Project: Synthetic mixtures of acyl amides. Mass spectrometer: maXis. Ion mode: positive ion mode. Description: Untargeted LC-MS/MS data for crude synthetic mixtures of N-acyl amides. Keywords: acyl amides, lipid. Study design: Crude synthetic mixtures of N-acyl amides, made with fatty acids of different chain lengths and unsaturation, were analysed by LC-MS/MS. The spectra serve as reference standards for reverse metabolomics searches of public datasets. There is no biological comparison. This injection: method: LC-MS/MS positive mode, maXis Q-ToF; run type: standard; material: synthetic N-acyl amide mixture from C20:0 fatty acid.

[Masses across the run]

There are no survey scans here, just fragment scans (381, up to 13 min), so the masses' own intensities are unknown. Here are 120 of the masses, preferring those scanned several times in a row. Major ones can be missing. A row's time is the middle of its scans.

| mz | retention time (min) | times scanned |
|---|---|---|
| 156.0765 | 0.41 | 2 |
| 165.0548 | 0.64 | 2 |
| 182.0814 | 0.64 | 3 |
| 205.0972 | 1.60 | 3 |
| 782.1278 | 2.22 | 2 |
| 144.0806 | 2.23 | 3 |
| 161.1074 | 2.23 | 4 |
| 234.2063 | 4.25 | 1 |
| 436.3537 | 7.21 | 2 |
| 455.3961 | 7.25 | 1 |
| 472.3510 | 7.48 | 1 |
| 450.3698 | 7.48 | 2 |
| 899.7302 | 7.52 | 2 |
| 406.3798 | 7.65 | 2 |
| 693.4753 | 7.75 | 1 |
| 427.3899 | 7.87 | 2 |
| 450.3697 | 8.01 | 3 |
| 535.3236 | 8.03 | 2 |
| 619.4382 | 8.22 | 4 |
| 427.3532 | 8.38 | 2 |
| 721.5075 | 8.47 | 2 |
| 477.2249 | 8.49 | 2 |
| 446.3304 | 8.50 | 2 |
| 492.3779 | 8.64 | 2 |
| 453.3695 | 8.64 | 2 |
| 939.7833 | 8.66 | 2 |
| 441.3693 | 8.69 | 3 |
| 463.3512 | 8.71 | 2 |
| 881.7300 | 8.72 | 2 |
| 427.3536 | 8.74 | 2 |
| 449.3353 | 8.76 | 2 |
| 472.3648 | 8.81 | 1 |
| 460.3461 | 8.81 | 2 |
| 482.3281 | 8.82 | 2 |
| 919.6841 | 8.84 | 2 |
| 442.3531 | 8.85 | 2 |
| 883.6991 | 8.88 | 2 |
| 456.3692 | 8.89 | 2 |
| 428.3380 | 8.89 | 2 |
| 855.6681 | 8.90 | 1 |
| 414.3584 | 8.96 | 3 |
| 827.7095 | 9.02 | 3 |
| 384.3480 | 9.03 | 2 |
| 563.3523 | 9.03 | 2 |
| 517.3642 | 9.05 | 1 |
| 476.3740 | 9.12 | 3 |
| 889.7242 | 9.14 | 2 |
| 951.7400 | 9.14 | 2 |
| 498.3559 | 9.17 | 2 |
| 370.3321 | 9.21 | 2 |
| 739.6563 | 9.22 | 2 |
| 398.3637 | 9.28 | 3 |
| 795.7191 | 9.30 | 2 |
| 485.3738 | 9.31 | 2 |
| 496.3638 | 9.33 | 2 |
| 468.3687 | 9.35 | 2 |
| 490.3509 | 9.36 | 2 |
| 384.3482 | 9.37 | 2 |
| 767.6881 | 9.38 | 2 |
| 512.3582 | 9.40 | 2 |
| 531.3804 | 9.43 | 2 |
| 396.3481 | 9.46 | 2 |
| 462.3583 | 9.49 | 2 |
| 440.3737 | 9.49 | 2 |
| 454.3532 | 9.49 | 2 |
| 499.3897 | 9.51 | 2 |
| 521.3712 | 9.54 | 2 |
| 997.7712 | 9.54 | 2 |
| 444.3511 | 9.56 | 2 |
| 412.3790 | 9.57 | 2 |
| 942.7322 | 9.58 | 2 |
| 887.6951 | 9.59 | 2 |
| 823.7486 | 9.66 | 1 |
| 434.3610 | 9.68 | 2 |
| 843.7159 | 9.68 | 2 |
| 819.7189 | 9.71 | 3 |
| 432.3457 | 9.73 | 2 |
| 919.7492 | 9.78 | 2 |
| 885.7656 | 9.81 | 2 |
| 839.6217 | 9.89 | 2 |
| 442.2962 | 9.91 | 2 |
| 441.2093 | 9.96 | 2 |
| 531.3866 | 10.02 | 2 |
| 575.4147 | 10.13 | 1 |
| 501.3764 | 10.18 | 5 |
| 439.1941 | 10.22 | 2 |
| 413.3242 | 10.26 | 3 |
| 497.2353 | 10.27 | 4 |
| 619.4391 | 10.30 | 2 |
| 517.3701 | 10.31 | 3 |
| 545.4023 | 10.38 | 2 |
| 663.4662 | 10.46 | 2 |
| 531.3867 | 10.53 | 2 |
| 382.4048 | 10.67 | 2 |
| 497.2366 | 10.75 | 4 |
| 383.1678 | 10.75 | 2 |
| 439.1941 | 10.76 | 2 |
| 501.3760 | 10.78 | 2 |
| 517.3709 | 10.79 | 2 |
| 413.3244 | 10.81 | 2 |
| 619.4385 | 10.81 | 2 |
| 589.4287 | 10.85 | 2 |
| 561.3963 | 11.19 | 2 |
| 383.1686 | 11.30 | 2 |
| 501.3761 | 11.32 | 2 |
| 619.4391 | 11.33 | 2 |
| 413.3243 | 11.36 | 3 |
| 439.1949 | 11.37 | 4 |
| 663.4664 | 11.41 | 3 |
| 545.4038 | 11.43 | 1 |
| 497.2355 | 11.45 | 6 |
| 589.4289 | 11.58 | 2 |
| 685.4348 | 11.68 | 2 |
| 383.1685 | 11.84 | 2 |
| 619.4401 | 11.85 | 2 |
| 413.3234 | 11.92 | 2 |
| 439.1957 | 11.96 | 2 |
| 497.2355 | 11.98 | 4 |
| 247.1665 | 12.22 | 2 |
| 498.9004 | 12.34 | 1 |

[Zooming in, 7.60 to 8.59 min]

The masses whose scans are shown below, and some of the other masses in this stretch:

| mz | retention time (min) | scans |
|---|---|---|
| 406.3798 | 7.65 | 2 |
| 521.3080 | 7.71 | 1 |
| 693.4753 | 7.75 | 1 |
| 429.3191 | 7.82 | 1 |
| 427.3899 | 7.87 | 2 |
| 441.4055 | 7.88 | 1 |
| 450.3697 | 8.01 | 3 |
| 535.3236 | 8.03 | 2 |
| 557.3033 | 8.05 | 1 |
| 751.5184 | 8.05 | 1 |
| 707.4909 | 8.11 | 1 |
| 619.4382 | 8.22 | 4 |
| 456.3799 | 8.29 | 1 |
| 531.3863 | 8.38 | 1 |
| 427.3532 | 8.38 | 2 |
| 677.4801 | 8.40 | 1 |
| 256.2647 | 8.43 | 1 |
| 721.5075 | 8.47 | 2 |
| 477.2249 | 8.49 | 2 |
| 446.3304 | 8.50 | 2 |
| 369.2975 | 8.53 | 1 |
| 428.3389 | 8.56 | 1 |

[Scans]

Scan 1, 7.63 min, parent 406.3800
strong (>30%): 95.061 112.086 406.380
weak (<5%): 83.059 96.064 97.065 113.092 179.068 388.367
C25H48N3O+; most likely C25H47N3O as [M+H]+. No structure assigned. Estimated probability 1.00. Likely class: Fatty Acyls.
Annotated peaks:
  406.380 C25H48N3O+ (precursor)
  112.086 C5H10N3+
  95.061 C5H7N2+

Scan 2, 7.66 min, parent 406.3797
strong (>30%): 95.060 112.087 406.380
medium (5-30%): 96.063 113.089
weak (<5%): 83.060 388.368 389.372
C25H48N3O+; most likely C25H47N3O as [M+H]+. No structure assigned. Estimated probability 1.00. Likely class: Fatty Acyls.
Annotated peaks:
  406.380 C25H48N3O+ (precursor)
  112.087 C5H10N3+
  95.060 C5H7N2+

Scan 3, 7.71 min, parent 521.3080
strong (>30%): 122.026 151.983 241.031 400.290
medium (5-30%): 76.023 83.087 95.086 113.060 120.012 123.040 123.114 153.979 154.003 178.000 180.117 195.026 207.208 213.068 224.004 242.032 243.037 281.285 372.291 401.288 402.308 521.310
Likely CCCCCCCCCCCCCCCCCCC(=O)NC(CSSCC(N)C(=O)O)C(=O)O or a close isomer (C25H48N2O5S2, [M+H]+). Estimated probability 0.71. Likely class: Carboxylic acids and derivatives.
Annotated peaks:
  521.310 C25H49N2O5S2+ (precursor)
  372.291 C21H42NO2S+
  153.979 C2H4NO5S+
  151.983 C3H6NO2S2+
  122.026 C3H8NO2S+
  120.012 C3H6NO2S+
  113.060 C6H9O2+
  95.086 C7H11+

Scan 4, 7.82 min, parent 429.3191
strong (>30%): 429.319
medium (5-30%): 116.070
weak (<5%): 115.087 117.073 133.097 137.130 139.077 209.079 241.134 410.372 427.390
Fragments with one fitting formula: 133.097 C5H13N2O2+, 116.070 C5H10NO2+, 115.087 C5H11N2O+.

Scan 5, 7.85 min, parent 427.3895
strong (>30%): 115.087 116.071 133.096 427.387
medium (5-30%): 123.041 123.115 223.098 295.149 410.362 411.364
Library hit: Ornithine-C20:0; C25H50N2O3; [M+H]+; CCCCCCCCCCCCCCCCCCCC(=O)NC(CCCN)C(=O)O. The spectrum does not place double bonds or branches.
Annotated peaks:
  427.387 C25H51N2O3+ (precursor)
  410.362 C25H48NO3+ (NH3 lost)
  133.096 C5H13N2O2+
  116.071 C5H10NO2+
  115.087 C5H11N2O+

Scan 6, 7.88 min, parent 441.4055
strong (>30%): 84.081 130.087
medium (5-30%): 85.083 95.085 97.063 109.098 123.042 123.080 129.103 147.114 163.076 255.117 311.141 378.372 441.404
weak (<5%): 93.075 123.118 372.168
C26H53N2O3+; most likely C26H52N2O3 as [M+H]+. No structure assigned. Estimated probability 0.89. Likely class: Carboxylic acids and derivatives.
Structure candidates for C26H52N2O3 [M+H]+, most likely first:
  6-amino-2-(icosanoylamino)hexanoic acid, CCCCCCCCCCCCCCCCCCCC(=O)NC(CCCCN)C(=O)O (in silico), p=12%
  something else, p=88%
Annotated peaks:
  441.404 C26H53N2O3+ (precursor)
  378.372 C25H48NO+ (CH5NO2 lost)
  163.076 C10H11O2+
  130.087 C6H12NO2+
  129.103 C6H13N2O+
  123.080 C8H11O+
  95.085 C7H11+
  84.081 C5H10N+

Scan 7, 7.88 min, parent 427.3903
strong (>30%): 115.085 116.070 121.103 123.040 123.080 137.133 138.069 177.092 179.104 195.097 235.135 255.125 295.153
Composition C25H51N2O3+; not identified further. A better scan would help confirm this. Much of the strong signal is not assigned to this ion.

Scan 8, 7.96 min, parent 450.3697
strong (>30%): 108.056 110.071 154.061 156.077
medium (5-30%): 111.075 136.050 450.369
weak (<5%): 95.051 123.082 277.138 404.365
His-C20:0, CCCCCCCCCCCCCCCCCCCC(=O)NC(Cc1ncc[nH]1)C(=O)O or a close isomer (C26H47N3O3, [M+H]+). Estimated probability 0.95. Likely class: Carboxylic acids and derivatives.
Annotated peaks:
  450.369 C26H48N3O3+ (precursor)
  156.077 C6H10N3O2+
  154.061 C6H8N3O2+
  136.050 C6H6N3O+
  110.071 C5H8N3+
  108.056 C5H6N3+

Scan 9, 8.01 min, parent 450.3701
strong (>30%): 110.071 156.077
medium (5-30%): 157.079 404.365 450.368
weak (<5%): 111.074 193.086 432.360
His-C20:0, C26H47N3O3, [M+H]+, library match (level 2). SMILES CCCCCCCCCCCCCCCCCCCC(=O)NC(Cc1ncc[nH]1)C(=O)O Chain, branch and double-bond positions are not determined.
Annotated peaks:
  450.368 C26H48N3O3+ (precursor)
  156.077 C6H10N3O2+
  110.071 C5H8N3+

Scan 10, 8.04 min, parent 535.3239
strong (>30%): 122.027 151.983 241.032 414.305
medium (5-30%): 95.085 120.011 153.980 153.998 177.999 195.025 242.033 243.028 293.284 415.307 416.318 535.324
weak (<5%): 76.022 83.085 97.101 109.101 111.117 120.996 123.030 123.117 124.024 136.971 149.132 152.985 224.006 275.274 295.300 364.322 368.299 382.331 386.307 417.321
Composition C26H51N2O5S2+; not identified further. Estimated probability 0.99. Likely class: Carboxylic acids and derivatives.
Annotated peaks:
  535.324 C26H51N2O5S2+ (precursor)
  416.318 C23H46NO3S+
  364.322 C23H42NO2+
  293.284 C20H37O+
  177.999 C5H8NO2S2+
  153.998 C3H8NO2S2+
  153.980 C2H4NO5S+
  151.983 C3H6NO2S2+
  122.027 C3H8NO2S+
  120.011 C3H6NO2S+
  95.085 C7H11+

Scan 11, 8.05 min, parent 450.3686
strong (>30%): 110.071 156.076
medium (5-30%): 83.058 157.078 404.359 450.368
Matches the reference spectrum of His-C20:0. Formula C26H47N3O3, ion [M+H]+, structure CCCCCCCCCCCCCCCCCCCC(=O)NC(Cc1ncc[nH]1)C(=O)O. The spectrum does not place double bonds or branches.
Annotated peaks:
  450.368 C26H48N3O3+ (precursor)
  156.076 C6H10N3O2+
  110.071 C5H8N3+

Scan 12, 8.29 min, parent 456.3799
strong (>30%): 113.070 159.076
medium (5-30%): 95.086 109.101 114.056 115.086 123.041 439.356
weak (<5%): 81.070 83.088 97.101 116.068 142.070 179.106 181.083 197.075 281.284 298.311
C25H49N3O4, seen as [M+H]+. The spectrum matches Citrulline-C19:0, CCCCCCCCCCCCCCCCCCC(=O)NC(CCCNC(N)=O)C(=O)O (MSI level 2). Chain isomers are possible.
Annotated peaks:
  281.284 C19H37O+
  159.076 C6H11N2O3+
  115.086 C5H11N2O+
  113.070 C5H9N2O+
  109.101 C8H13+
  97.101 C7H13+
  95.086 C7H11+
  81.070 C6H9+

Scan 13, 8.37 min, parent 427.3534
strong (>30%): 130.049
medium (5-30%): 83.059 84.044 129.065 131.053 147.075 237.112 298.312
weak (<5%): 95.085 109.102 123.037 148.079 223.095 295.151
Level 2: C24H46N2O4 | [M+H]+ | CCCCCCCCCCCCCCCCCCC(=O)NC(CCC(N)=O)C(=O)O Chain, branch and double-bond positions are not determined.
Annotated peaks:
  130.049 C5H8NO3+
  129.065 C5H9N2O2+
  95.085 C7H11+
  84.044 C4H6NO+

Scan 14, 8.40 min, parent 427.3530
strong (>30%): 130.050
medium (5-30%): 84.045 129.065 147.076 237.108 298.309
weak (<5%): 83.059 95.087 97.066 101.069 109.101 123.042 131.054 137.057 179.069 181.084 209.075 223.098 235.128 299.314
C24H47N2O4+; most likely C24H46N2O4 as [M+H]+. No structure assigned. Estimated probability 0.98. Likely class: Carboxylic acids and derivatives.
Structure candidates for C24H46N2O4 [M+H]+, most likely first:
  5-amino-2-(nonadecanoylamino)-5-oxopentanoic acid, CCCCCCCCCCCCCCCCCCC(=O)NC(CCC(N)=O)C(=O)O (in silico), p=12%
  something else, p=88%
Annotated peaks:
  298.309 C19H40NO+
  147.076 C5H11N2O3+
  130.050 C5H8NO3+
  129.065 C5H9N2O2+
  84.045 C4H6NO+

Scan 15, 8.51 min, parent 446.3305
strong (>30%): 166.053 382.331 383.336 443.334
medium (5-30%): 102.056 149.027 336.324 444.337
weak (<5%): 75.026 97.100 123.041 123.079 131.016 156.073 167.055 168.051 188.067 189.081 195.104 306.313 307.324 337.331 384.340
C24H48NO4S+; most likely C24H47NO4S as [M+H]+. No structure assigned. Estimated probability 0.99. Likely class: Carboxylic acids and derivatives.
Structure candidates for C24H47NO4S [M+H]+, most likely first:
  CCCCCCCCCCCCCCCCCCC(=O)NC(CCS(C)=O)C(=O)O (in silico), p=17%
  something else, p=83%
Annotated peaks:
  382.331 C23H44NO3+ (CH4OS lost)
  166.053 C5H12NO3S+
  149.027 C5H9O3S+
  102.056 C4H8NO2+

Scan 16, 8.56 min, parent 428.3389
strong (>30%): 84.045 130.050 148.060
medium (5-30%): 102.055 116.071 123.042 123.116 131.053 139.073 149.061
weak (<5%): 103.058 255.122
Putatively Glu-C19:0 (C24H45NO5, [M+H]+): CCCCCCCCCCCCCCCCCCC(=O)NC(CCC(=O)O)C(=O)O Chain, branch and double-bond positions are not determined.
Annotated peaks:
  148.060 C5H10NO4+
  130.050 C5H8NO3+
  123.116 C9H15+
  102.055 C4H8NO2+
  84.045 C4H6NO+

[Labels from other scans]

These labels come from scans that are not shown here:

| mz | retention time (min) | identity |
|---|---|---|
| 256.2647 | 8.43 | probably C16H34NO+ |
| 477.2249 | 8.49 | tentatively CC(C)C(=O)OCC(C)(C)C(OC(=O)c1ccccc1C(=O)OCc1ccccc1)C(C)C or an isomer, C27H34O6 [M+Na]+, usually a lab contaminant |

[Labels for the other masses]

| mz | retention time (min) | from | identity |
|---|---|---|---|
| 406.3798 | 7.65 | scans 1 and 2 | probably C25H47N3O [M+H]+ |
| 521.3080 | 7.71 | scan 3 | likely CCCCCCCCCCCCCCCCCCC(=O)NC(CSSCC(N)C(=O)O)C(=O)O or an isomer, C25H48N2O5S2 [M+H]+ |
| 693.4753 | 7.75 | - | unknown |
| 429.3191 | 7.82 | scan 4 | unknown |
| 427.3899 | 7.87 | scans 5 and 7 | putatively Ornithine-C20:0 or an isomer, C25H50N2O3 [M+H]+ |
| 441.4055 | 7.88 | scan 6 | probably C26H52N2O3 [M+H]+ |
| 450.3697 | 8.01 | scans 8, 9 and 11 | His-C20:0 or an isomer, C26H47N3O3 [M+H]+ |
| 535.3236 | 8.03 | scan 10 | C26H51N2O5S2+ |
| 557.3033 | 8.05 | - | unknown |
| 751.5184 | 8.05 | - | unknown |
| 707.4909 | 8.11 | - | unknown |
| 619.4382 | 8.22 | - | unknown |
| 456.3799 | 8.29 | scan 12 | putatively Citrulline-C19:0 or an isomer, C25H49N3O4 [M+H]+ |
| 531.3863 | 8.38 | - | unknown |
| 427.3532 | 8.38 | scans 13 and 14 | putatively CCCCCCCCCCCCCCCCCCC(=O)NC(CCC(N)=O)C(=O)O or an isomer, C24H46N2O4 [M+H]+ |
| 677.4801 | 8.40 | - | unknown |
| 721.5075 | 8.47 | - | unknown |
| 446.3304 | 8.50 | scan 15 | probably C24H47NO4S [M+H]+ |
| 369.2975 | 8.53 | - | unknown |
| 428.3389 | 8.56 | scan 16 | putatively Glu-C19:0 or an isomer, C24H45NO5 [M+H]+ |